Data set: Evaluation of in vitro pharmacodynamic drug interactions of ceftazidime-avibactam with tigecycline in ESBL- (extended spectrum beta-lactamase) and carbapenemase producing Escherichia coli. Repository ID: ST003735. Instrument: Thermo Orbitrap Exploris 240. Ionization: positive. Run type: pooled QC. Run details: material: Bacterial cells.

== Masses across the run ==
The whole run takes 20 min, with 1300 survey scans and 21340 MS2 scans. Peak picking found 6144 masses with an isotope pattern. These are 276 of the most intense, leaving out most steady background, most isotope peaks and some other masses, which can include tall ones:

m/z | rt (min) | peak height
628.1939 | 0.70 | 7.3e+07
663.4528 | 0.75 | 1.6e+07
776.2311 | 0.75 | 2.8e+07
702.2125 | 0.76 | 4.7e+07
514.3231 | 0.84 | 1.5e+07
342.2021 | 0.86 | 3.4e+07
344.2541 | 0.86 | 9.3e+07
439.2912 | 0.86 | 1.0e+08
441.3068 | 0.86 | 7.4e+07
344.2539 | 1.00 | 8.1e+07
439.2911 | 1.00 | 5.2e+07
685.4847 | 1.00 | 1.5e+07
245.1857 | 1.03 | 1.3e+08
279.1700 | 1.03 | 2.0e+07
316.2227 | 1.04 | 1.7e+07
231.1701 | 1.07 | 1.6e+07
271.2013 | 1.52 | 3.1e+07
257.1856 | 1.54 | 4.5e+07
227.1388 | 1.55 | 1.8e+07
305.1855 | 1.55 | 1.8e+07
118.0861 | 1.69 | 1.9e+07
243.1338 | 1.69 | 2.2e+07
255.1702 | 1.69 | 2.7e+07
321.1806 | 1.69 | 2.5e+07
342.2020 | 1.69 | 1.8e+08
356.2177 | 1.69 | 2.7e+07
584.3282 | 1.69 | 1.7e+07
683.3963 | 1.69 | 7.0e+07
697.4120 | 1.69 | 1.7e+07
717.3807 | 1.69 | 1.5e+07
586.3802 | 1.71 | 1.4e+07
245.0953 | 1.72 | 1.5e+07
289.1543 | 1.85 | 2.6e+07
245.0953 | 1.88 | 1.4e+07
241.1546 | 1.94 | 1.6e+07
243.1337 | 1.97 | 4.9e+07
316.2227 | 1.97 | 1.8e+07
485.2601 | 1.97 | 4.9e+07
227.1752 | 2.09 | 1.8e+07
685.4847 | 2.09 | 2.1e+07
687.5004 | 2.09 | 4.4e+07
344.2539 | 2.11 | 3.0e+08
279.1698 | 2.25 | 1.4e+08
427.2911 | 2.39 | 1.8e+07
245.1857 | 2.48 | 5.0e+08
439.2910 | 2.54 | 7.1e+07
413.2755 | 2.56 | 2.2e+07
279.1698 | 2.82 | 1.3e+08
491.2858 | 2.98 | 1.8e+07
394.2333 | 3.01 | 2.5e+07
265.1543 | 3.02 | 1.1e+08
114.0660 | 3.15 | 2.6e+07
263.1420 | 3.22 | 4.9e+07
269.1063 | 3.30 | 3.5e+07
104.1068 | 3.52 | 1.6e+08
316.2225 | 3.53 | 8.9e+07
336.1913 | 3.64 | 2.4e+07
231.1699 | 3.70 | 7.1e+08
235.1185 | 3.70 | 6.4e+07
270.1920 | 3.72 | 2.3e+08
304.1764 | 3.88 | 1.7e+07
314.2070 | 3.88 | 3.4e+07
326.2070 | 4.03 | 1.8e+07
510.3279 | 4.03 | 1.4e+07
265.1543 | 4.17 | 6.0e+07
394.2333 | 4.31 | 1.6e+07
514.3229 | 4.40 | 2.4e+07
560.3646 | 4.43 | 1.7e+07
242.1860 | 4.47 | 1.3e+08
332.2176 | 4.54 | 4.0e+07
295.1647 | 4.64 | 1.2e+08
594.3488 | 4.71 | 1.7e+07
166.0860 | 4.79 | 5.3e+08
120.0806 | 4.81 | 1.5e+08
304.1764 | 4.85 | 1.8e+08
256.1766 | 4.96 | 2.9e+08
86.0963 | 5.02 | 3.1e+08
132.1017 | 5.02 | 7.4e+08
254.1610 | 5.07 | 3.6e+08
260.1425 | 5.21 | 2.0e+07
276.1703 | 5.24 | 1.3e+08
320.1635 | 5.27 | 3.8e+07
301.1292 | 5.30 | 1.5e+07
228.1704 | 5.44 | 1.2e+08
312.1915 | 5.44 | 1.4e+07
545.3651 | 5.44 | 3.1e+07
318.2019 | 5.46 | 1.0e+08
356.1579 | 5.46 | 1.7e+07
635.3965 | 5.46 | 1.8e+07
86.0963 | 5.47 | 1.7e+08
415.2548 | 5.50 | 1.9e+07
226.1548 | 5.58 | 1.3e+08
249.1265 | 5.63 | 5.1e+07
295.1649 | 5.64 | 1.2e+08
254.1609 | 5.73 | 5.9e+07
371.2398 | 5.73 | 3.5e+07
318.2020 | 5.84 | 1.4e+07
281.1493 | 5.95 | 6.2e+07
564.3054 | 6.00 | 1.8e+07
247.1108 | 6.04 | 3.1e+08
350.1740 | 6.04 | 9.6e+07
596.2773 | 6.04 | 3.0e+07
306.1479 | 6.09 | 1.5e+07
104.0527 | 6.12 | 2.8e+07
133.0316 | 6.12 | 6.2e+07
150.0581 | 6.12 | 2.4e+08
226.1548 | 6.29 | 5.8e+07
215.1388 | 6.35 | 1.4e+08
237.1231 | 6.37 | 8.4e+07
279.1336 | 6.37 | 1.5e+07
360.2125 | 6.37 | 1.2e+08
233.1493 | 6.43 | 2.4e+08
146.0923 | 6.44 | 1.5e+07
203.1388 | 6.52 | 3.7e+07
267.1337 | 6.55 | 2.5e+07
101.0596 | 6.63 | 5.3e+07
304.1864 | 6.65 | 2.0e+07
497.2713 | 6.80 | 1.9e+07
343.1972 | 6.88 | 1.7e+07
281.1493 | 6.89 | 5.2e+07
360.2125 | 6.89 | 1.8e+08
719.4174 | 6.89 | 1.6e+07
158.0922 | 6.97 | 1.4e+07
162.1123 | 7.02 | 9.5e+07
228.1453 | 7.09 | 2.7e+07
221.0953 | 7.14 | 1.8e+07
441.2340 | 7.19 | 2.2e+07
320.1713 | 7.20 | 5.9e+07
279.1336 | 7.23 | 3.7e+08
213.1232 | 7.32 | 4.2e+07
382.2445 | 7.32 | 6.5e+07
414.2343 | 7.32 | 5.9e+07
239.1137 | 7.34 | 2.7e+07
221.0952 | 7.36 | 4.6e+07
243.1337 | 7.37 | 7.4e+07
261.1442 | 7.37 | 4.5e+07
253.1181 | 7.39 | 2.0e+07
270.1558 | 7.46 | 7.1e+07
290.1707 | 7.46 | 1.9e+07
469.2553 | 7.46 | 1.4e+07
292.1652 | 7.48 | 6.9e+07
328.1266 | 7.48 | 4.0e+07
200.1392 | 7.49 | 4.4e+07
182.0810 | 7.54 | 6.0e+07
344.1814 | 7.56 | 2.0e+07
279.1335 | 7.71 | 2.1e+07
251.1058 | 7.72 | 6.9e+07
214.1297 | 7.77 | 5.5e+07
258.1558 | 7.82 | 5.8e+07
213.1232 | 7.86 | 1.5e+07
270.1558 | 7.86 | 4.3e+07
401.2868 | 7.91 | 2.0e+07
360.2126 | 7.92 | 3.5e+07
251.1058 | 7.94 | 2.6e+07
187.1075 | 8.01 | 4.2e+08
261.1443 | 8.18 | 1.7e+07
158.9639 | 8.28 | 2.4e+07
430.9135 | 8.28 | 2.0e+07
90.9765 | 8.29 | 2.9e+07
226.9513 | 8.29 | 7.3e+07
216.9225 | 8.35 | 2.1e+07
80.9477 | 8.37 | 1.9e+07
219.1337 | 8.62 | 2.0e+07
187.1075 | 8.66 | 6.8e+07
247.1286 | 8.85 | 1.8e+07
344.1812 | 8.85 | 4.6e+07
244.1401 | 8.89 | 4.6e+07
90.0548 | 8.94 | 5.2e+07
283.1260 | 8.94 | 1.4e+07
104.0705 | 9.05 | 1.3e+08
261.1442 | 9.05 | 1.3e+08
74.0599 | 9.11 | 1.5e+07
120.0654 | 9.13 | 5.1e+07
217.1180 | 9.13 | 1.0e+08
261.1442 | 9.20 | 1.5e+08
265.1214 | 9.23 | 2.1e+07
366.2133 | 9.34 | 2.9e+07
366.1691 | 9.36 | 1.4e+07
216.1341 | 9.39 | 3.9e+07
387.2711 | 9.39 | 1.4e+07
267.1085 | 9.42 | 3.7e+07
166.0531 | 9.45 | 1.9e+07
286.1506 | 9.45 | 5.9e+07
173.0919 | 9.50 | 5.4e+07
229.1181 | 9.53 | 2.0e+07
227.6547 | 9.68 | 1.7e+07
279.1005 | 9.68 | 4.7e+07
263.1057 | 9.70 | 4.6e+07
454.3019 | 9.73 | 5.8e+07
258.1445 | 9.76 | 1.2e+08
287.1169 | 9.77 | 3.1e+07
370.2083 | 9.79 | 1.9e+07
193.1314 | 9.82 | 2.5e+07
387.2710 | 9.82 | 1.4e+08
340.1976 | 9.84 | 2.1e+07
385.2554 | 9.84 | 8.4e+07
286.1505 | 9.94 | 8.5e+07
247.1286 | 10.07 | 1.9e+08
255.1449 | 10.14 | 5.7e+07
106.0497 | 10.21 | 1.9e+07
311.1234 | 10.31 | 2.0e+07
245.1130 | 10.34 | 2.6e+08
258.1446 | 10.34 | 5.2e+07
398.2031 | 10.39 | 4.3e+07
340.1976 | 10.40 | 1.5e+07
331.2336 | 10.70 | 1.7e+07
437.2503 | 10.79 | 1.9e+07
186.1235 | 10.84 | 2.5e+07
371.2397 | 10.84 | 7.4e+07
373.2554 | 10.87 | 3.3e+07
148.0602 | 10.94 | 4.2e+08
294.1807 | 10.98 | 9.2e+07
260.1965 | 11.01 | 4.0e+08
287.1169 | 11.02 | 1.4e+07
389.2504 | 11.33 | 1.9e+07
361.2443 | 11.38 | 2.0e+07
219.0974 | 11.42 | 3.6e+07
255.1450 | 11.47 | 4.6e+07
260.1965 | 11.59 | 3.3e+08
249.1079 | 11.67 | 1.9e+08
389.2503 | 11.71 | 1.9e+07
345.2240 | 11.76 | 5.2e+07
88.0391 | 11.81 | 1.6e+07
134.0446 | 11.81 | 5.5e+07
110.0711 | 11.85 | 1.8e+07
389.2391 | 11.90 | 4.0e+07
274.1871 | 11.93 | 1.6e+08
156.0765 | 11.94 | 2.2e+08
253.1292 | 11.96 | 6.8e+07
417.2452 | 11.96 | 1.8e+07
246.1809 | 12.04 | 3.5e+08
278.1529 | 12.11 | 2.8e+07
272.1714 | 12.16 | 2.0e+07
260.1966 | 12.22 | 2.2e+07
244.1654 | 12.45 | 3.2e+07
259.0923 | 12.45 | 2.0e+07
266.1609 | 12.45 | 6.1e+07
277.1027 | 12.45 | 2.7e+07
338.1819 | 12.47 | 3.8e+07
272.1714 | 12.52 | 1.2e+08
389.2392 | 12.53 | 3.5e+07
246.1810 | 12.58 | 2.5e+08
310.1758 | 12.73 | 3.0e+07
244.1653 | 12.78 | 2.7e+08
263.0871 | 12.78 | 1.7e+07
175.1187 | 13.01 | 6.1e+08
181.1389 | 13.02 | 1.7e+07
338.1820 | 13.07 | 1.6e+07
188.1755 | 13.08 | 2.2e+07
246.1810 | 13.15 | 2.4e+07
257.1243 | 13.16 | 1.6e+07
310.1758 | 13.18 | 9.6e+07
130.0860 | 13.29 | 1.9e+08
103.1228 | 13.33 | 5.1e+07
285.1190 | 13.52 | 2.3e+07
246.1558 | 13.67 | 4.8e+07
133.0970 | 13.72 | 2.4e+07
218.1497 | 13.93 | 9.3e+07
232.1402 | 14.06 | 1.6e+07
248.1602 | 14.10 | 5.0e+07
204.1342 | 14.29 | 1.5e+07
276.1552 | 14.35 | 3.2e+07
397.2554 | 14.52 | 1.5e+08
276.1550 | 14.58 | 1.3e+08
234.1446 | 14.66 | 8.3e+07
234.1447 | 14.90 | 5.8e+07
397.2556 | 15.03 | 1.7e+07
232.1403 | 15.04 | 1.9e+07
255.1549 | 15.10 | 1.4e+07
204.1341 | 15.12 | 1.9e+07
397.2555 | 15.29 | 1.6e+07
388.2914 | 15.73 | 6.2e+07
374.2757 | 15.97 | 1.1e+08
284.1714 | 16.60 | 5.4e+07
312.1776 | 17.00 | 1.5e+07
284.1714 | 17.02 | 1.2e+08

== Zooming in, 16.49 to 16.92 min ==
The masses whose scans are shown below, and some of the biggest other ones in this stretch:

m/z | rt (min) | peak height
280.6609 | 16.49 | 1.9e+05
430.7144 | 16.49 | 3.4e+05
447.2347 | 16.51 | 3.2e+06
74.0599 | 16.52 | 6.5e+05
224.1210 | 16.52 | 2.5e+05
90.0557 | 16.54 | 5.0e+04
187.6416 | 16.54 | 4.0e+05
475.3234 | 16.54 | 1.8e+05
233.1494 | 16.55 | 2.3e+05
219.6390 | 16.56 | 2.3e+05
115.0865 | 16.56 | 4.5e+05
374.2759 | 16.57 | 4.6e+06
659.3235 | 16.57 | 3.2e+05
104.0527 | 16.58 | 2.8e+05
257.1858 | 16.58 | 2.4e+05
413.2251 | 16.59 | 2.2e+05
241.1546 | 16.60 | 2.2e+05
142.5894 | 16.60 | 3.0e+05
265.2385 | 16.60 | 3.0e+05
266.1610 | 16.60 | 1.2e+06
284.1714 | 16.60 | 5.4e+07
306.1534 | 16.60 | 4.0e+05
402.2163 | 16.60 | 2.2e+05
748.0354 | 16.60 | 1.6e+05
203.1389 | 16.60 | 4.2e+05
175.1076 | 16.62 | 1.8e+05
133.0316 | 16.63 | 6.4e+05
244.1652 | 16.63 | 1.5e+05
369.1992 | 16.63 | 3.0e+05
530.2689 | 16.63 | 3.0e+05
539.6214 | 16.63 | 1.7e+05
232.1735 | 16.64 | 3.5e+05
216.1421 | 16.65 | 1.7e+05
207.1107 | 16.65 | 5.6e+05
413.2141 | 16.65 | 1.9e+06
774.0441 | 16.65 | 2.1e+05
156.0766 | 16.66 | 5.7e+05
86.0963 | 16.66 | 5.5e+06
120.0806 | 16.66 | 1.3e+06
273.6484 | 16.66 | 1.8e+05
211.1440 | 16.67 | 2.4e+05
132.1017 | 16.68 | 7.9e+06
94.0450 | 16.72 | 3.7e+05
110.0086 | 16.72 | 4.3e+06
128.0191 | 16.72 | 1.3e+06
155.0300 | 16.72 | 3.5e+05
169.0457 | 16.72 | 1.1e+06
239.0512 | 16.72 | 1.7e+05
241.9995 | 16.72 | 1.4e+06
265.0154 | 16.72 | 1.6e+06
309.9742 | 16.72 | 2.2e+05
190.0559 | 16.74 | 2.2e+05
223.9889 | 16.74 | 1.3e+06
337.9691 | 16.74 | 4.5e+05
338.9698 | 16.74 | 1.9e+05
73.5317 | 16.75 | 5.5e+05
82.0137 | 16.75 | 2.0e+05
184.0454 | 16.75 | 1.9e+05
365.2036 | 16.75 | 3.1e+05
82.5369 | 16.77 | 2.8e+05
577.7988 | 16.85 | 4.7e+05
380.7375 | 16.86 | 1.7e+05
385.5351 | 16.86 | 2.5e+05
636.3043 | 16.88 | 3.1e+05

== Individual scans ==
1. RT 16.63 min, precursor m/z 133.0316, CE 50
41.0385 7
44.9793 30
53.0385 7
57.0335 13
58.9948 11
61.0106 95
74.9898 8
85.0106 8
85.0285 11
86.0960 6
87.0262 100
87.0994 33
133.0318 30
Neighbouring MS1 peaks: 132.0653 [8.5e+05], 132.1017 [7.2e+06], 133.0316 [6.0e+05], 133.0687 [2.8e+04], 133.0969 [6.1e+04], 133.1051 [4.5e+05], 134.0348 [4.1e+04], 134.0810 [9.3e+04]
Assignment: Ion C5H9O2S+, likely [M+H]+ of C5H8O2S; structure open.
Peak formulas, by exact mass: m/z 133.0318 C5H9O2S+ (precursor); m/z 87.0262 C4H7S+ loss of CH2O2; m/z 85.0285 C4H5O2+ loss of CH4S; m/z 85.0106 C4H5S+ loss of CH4O2; m/z 74.9898 C2H3OS+ loss of C3H6O; m/z 61.0106 C2H5S+ loss of C3H4O2; m/z 58.9948 C2H3S+ loss of C3H6O2; m/z 57.0335 C3H5O+ loss of C2H4OS; m/z 53.0385 C4H5+ loss of CH4O2S; m/z 44.9793 CHS+ loss of C4H8O2; m/z 41.0385 C3H5+ loss of C2H4O2S
Ranked candidates for C5H8O2S [M+H]+: 3-methylsulfanyloxolan-2-one, CSC1CCOC1=O: 0.19; not listed: 0.81

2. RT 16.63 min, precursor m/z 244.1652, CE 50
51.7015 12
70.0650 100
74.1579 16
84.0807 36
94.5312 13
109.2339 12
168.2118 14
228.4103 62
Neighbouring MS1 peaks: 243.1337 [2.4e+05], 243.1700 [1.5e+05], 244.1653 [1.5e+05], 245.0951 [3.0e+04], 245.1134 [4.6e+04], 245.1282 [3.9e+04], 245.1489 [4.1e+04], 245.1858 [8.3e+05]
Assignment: Ion C11H22N3O3+, likely [M+H]+ of C11H21N3O3; structure open. Class: Carboxylic acids and derivatives.
Peak formulas, by exact mass: m/z 84.0807 C5H10N+ loss of C6H12N2O3; m/z 70.0650 C4H8N+ loss of C7H14N2O3
Ranked candidates for C11H21N3O3 [M+H]+: prolyllysine, NCCCCC(NC(=O)C1CCCN1)C(=O)O: 0.44; not listed: 0.56

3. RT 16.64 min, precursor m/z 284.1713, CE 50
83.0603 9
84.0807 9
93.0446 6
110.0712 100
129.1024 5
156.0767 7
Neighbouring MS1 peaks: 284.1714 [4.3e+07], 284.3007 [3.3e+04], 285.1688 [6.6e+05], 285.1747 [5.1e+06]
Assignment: [M+H]+ of C12H21N5O3; a weak lead is Histidinyl-Lysine, NCCCCC(NC(=O)C(N)Cc1c[nH]cn1)C(=O)O or something close to it. Class: Carboxylic acids and derivatives.
Peak formulas, by exact mass: m/z 156.0767 C6H10N3O2+ loss of C6H12N2O; m/z 129.1024 C6H13N2O+ loss of C6H9N3O2; m/z 110.0712 C5H8N3+ loss of C7H14N2O3; m/z 93.0446 C5H5N2+ loss of C7H17N3O3; m/z 84.0807 C5H10N+; m/z 83.0603 C4H7N2+
Ranked candidates for C12H21N5O3 [M+H]+: Histidinyl-Lysine, NCCCCC(NC(=O)C(N)Cc1c[nH]cn1)C(=O)O: 0.33; lysylhistidine, NCCCCC(N)C(=O)NC(Cc1cnc[nH]1)C(=O)O: 0.14; not listed: 0.53

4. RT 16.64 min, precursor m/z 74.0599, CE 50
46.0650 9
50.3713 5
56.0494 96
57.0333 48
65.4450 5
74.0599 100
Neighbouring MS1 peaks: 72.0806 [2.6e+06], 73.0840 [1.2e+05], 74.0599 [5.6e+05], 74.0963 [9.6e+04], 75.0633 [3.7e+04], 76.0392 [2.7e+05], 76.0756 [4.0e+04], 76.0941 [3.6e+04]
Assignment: Ion C3H8NO+, likely [M+H]+ of C3H7NO; structure open.
Peak formulas, by exact mass: m/z 74.0599 C3H8NO+ (precursor); m/z 57.0333 C3H5O+ loss of NH3; m/z 56.0494 C3H6N+ loss of H2O; m/z 46.0650 C2H8N+ loss of CO
Ranked candidates for C3H7NO [M+H]+: Aminoacetone, CC(=O)CN: 0.39; Propanamide, CCC(N)=O: 0.09; 2-aminoprop-2-en-1-ol, C=C(N)CO: 0.03; not listed: 0.49

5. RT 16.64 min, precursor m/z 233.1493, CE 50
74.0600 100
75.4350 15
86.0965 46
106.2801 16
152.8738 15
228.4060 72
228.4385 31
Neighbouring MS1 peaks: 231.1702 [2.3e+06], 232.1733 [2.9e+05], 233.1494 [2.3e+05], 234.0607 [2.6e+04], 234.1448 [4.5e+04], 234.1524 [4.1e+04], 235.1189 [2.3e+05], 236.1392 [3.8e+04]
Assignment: Ion C10H21N2O4+, likely [M+H]+ of C10H20N2O4; structure open. Much of the strong signal is not assigned to this ion.

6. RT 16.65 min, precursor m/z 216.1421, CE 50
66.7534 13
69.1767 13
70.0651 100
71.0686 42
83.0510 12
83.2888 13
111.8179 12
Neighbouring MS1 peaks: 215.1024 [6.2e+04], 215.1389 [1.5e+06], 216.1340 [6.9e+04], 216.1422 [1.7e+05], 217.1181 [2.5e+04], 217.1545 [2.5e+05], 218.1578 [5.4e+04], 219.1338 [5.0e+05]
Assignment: Ion formula C10H19N2O3+; adduct and structure open. The selected precursor is its M+1 isotope peak.

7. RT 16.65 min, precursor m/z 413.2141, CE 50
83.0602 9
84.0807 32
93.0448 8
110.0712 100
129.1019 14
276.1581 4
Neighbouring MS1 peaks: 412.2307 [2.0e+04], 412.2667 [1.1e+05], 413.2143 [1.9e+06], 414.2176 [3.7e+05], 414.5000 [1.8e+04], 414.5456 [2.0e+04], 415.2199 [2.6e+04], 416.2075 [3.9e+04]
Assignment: [M+H]+ of C17H28N6O6; a weak lead is NCCCCC(NC(=O)C(N)Cc1cnc[nH]1)C(=O)NC(CCC(=O)O)C(=O)O or something close to it.
Peak formulas, by exact mass: m/z 129.1019 C6H13N2O+; m/z 110.0712 C5H8N3+; m/z 93.0448 C5H5N2+; m/z 84.0807 C5H10N+; m/z 83.0602 C4H7N2+

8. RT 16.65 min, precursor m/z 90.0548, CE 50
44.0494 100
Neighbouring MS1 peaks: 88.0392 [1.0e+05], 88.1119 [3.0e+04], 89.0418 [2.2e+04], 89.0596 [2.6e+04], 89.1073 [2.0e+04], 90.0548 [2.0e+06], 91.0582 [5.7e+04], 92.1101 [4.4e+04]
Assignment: Tentatively Alanine, CC(N)C(=O)O (C3H7NO2, [M+H]+).
Peak formulas, by exact mass: m/z 44.0494 C2H6N+ loss of CH2O2
Ranked candidates for C3H7NO2 [M+H]+: Alanine, CC(N)C(=O)O: 0.51; Sarcosine, CNCC(=O)O: 0.13; not listed: 0.36

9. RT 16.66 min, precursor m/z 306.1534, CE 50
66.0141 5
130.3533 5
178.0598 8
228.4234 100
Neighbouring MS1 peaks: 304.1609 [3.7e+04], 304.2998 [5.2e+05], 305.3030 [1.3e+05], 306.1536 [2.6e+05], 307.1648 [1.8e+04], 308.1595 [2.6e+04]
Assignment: Elutes with scan 3, and the two masses fit one molecule, C12H21N5O3, as [M+H]+ there and [M+Na]+ here. The ion is then C12H21N5NaO3+.

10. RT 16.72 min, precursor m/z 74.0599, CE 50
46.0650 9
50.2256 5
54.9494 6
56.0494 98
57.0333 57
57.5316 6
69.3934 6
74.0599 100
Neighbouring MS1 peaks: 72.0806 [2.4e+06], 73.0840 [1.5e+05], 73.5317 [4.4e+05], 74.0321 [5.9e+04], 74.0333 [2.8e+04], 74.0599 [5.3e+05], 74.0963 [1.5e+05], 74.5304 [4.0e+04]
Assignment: Ion C3H8NO+, likely [M+H]+ of C3H7NO; structure open.
Peak formulas, by exact mass: m/z 74.0599 C3H8NO+ (precursor); m/z 57.0333 C3H5O+ loss of NH3; m/z 56.0494 C3H6N+ loss of H2O; m/z 46.0650 C2H8N+ loss of CO
Ranked candidates for C3H7NO [M+H]+: Aminoacetone, CC(=O)CN: 0.39; Propanamide, CCC(N)=O: 0.09; 2-aminoprop-2-en-1-ol, C=C(N)CO: 0.03; not listed: 0.49

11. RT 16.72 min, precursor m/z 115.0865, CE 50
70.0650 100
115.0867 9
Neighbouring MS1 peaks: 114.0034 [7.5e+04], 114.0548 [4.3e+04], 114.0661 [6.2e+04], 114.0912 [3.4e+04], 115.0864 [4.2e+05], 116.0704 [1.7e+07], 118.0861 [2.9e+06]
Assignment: Ion formula C5H11N2O+; adduct and structure open. Class: Carboxylic acids and derivatives. A better scan would help confirm this.
Peak formulas, by exact mass: m/z 115.0867 C5H11N2O+ (precursor); m/z 70.0650 C4H8N+ loss of CH3NO
Ranked candidates: 3-aminopiperidin-2-one, NC1CCCNC1=O as [M+H]+: 0.31; Ornithine, NCCCC(N)C(=O)O as [M+H-H2O]+: 0.25; prolinamide, NC(=O)C1CCCN1 as [M+H]+: 0.06; not listed: 0.38

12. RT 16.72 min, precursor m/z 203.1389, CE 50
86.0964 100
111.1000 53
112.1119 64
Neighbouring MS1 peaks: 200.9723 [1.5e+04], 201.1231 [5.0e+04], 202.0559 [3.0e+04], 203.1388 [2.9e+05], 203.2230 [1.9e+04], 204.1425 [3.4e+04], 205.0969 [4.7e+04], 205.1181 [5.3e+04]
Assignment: Best ion formula, uncertain: C9H19N2O3+.
Peak formulas, by exact mass: m/z 112.1119 C7H14N+ loss of C2H5NO3; m/z 86.0964 C5H12N+ loss of C4H7NO3
Ranked candidates for C9H18N2O3 [M+H]+: Leu-ala, CC(C)CC(N)C(=O)NC(C)C(=O)O: 0.14; Ala-Ile, CCC(C)C(NC(=O)C(C)N)C(=O)O: 0.04; not listed: 0.82

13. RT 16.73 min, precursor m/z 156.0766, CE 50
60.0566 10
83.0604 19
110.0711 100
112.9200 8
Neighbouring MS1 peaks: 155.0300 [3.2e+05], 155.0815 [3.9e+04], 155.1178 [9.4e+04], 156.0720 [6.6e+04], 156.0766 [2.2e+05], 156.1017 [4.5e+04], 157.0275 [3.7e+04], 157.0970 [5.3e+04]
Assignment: Ion formula C6H10N3O2+; adduct and structure open. Class: Carboxylic acids and derivatives. May be an in-source fragment.
Peak formulas, by exact mass: m/z 110.0711 C5H8N3+ loss of CH2O2; m/z 83.0604 C4H7N2+ loss of C2H3NO2

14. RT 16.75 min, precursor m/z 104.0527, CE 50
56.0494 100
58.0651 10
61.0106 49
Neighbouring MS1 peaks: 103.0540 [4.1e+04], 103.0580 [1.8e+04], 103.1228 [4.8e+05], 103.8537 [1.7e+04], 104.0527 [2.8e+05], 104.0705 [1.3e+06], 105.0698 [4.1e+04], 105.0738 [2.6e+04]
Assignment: Ion formula C4H10NS+; adduct and structure open. May be an in-source fragment.
Peak formulas, by exact mass: m/z 61.0106 C2H5S+ loss of C2H5N; m/z 58.0651 C3H8N+ loss of CH2S; m/z 56.0494 C3H6N+ loss of CH4S

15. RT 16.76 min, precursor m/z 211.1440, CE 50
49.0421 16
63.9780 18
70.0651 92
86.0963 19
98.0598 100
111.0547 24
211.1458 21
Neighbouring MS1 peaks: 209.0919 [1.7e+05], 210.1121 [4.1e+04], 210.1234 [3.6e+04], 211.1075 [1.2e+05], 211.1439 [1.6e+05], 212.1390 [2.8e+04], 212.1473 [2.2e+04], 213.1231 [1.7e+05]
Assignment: Ion formula C11H19N2O2+; adduct and structure open. Class: Carboxylic acids and derivatives.
Peak formulas, by exact mass: m/z 211.1458 C11H19N2O2+ (precursor); m/z 111.0547 C5H7N2O+ loss of C6H12O; m/z 98.0598 C5H8NO+ loss of C6H11NO; m/z 86.0963 C5H12N+ loss of C6H7NO2; m/z 70.0651 C4H8N+ loss of C7H11NO2

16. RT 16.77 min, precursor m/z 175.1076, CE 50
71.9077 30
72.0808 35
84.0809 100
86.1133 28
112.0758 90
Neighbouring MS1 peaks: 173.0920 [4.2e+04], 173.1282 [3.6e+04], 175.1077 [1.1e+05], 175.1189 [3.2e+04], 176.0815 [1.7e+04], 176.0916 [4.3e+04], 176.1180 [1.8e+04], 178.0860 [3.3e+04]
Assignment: Ion C7H15N2O3+, likely [M+H]+ of C7H14N2O3; structure open. Class: Carboxylic acids and derivatives.
Peak formulas, by exact mass: m/z 112.0758 C6H10NO+ loss of CH5NO2; m/z 84.0809 C5H10N+ loss of C2H5NO3; m/z 72.0808 C4H10N+ loss of C3H5NO3
Ranked candidates for C7H14N2O3 [M+H]+: N-epsilon-Formyl-L-lysine, NC(CCCCNC=O)C(=O)O: 0.46; not listed: 0.54

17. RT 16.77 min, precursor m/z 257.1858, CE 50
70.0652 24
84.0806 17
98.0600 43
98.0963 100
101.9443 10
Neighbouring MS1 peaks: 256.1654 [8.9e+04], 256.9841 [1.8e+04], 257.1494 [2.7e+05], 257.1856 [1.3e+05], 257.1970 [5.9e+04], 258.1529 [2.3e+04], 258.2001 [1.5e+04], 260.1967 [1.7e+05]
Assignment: Ion formula C13H25N2O3+; adduct and structure open.
Peak formulas, by exact mass: m/z 98.0963 C6H12N+ loss of C7H13NO3; m/z 98.0600 C5H8NO+ loss of C8H17NO2; m/z 84.0806 C5H10N+ loss of C8H15NO3; m/z 70.0652 C4H8N+ loss of C9H17NO3

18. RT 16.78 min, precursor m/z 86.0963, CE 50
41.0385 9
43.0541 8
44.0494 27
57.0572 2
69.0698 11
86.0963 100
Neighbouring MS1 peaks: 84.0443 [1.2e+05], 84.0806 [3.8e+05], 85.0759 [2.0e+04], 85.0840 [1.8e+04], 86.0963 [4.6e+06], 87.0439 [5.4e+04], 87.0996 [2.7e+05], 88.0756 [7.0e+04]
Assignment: Ion formula C5H12N+; adduct and structure open. May be an in-source fragment.
Peak formulas, by exact mass: m/z 86.0963 C5H12N+ (precursor); m/z 69.0698 C5H9+ loss of NH3; m/z 44.0494 C2H6N+ loss of C3H6; m/z 43.0541 C3H7+ loss of C2H5N; m/z 41.0385 C3H5+ loss of C2H7N

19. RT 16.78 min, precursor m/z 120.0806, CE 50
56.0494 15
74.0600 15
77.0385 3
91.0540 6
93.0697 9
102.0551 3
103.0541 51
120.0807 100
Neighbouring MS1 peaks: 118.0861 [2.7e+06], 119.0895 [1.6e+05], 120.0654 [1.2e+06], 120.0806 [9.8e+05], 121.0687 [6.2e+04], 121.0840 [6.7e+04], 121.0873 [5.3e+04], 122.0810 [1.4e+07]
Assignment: Ion formula C8H10N+; adduct and structure open. May be an in-source fragment.
Peak formulas, by exact mass: m/z 120.0807 C8H10N+ (precursor); m/z 103.0541 C8H7+ loss of NH3; m/z 93.0697 C7H9+ loss of HCN; m/z 91.0540 C7H7+ loss of CH3N; m/z 77.0385 C6H5+ loss of C2H5N; m/z 56.0494 C3H6N+ loss of C5H4

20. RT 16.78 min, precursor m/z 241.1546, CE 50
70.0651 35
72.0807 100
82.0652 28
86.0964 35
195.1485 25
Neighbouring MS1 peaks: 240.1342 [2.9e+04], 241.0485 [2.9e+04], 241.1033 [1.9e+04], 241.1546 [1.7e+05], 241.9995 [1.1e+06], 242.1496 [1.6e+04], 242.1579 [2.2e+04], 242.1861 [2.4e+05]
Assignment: Ion formula C12H21N2O3+; adduct and structure open. Class: Carboxylic acids and derivatives.
Peak formulas, by exact mass: m/z 195.1485 C11H19N2O+ loss of CH2O2; m/z 86.0964 C5H12N+ loss of C7H9NO3; m/z 82.0652 C5H8N+ loss of C7H13NO3; m/z 72.0807 C4H10N+ loss of C8H11NO3; m/z 70.0651 C4H8N+ loss of C8H13NO3

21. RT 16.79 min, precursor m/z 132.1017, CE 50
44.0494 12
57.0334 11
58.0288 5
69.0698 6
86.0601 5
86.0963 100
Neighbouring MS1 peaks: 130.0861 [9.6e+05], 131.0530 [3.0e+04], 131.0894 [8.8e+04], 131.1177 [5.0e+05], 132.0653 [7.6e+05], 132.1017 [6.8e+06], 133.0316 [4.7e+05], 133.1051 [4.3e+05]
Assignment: Level 3: C6H13NO2 | [M+H]+ | Leucine or isomer | CC(C)CC(N)C(=O)O Alternative with the same formula: Norleucine (CCCCC(N)C(=O)O). Class: Organic acids and derivatives > Carboxylic acids and derivatives.
Peak formulas, by exact mass: m/z 86.0963 C5H12N+ loss of CH2O2; m/z 69.0698 C5H9+ loss of CH5NO2; m/z 44.0494 C2H6N+ loss of C4H8O2

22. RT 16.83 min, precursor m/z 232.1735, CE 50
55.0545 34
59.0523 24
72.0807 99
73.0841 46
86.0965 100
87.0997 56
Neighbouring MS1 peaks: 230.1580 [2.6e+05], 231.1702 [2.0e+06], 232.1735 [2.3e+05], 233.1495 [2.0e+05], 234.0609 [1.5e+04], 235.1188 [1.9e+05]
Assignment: [M+H]+ of C11H22N2O3; a weak lead is ValylIsoleucine, CCC(C)C(NC(=O)C(N)C(C)C)C(=O)O or something close to it. Class: Carboxylic acids and derivatives. The selected precursor is its M+1 isotope peak.

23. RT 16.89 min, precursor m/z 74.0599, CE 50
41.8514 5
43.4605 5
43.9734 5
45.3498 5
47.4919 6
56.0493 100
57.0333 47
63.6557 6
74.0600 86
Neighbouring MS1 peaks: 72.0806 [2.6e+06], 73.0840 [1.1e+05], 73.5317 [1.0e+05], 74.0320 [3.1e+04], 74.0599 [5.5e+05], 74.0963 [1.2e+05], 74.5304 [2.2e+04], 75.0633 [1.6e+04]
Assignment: Ion formula C3H8NO+; adduct and structure open.
Peak formulas, by exact mass: m/z 74.0600 C3H8NO+ (precursor); m/z 57.0333 C3H5O+ loss of NH3; m/z 56.0493 C3H6N+ loss of H2O
Ranked candidates for C3H7NO [M+H]+: 2-aminoprop-2-en-1-ol, C=C(N)CO: 0.28; Propanamide, CCC(N)=O: 0.12; Aminoacetone, CC(=O)CN: 0.10; N-Methylacetamide, CNC(C)=O: 0.09; not listed: 0.41

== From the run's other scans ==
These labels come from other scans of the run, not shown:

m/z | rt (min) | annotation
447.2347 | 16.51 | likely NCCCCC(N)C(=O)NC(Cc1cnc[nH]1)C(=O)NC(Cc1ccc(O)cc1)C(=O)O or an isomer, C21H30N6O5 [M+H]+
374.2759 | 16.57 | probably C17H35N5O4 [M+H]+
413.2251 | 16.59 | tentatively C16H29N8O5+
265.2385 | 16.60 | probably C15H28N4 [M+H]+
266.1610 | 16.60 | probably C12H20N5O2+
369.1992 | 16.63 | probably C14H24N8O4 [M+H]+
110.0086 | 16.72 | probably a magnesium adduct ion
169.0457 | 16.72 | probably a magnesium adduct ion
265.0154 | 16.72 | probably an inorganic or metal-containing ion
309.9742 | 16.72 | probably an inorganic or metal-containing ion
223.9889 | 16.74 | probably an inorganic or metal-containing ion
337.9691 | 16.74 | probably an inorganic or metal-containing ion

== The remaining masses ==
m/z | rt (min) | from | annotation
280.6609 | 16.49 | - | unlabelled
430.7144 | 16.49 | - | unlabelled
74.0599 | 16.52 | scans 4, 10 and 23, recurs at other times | probably C3H7NO [M+H]+ (perhaps background, or a peak's tail)
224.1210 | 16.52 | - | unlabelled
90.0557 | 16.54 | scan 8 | tentatively Alanine, C3H7NO2 [M+H]+
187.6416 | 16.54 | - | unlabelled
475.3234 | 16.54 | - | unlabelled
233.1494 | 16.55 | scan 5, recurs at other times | probably C10H20N2O4 [M+H]+ (the spectrum may be mixed) (perhaps background, or a peak's tail)
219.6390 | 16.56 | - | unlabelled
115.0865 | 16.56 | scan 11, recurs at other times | probably C5H11N2O+ (perhaps background, or a peak's tail)
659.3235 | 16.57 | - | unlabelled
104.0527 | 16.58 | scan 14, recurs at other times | C4H10NS+ (perhaps background, or a peak's tail)
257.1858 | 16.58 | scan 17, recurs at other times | C13H25N2O3+ (perhaps background, or a peak's tail)
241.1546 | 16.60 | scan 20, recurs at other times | C12H21N2O3+ (perhaps background, or a peak's tail)
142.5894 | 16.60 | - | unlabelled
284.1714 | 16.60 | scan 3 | tentatively Histidinyl-Lysine or an isomer, C12H21N5O3 [M+H]+
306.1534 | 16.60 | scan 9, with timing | probably [M+Na]+ of the molecule that gives 284.1714 (tentatively Histidinyl-Lysine or an isomer)
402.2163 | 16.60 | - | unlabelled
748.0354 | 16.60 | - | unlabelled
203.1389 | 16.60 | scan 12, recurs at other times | tentatively C9H19N2O3+ (perhaps background, or a peak's tail)
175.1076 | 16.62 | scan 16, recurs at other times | probably C7H14N2O3 [M+H]+ (perhaps background, or a peak's tail)
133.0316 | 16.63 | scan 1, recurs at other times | probably C5H8O2S [M+H]+ (perhaps background, or a peak's tail)
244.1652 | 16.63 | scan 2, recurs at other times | probably C11H21N3O3 [M+H]+ (perhaps background, or a peak's tail)
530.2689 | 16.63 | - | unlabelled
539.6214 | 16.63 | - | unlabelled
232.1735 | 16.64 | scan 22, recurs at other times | perhaps an isotope peak of C11H23N2O3+ (perhaps background, or a peak's tail)
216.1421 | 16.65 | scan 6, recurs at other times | perhaps an isotope peak of C10H19N2O3+ (perhaps background, or a peak's tail)
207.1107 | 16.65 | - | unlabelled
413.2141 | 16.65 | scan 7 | tentatively NCCCCC(NC(=O)C(N)Cc1cnc[nH]1)C(=O)NC(CCC(=O)O)C(=O)O or an isomer, C17H28N6O6 [M+H]+
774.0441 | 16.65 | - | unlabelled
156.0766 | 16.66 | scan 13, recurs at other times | C6H10N3O2+ (perhaps background, or a peak's tail)
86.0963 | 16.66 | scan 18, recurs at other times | C5H12N+ (perhaps background, or a peak's tail)
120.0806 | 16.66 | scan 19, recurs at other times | C8H10N+ (perhaps background, or a peak's tail)
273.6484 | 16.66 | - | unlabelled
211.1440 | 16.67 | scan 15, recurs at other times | C11H19N2O2+ (perhaps background, or a peak's tail)
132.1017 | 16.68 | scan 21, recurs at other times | tentatively Leucine or an isomer, C6H13NO2 [M+H]+ (perhaps background, or a peak's tail)
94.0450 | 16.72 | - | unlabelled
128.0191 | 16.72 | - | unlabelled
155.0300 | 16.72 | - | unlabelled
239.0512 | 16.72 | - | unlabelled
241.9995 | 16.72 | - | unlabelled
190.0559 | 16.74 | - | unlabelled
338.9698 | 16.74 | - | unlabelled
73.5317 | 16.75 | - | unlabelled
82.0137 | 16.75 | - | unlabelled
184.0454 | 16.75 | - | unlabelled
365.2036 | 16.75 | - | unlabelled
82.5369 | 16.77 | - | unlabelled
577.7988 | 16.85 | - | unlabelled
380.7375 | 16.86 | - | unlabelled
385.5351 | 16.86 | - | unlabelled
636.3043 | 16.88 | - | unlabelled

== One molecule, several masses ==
- At 16.60 min, 2 masses probably come from one molecule, tentatively Histidinyl-Lysine or an isomer (C12H21N5O3): 284.1714 [M+H]+ and 306.1534 [M+Na]+.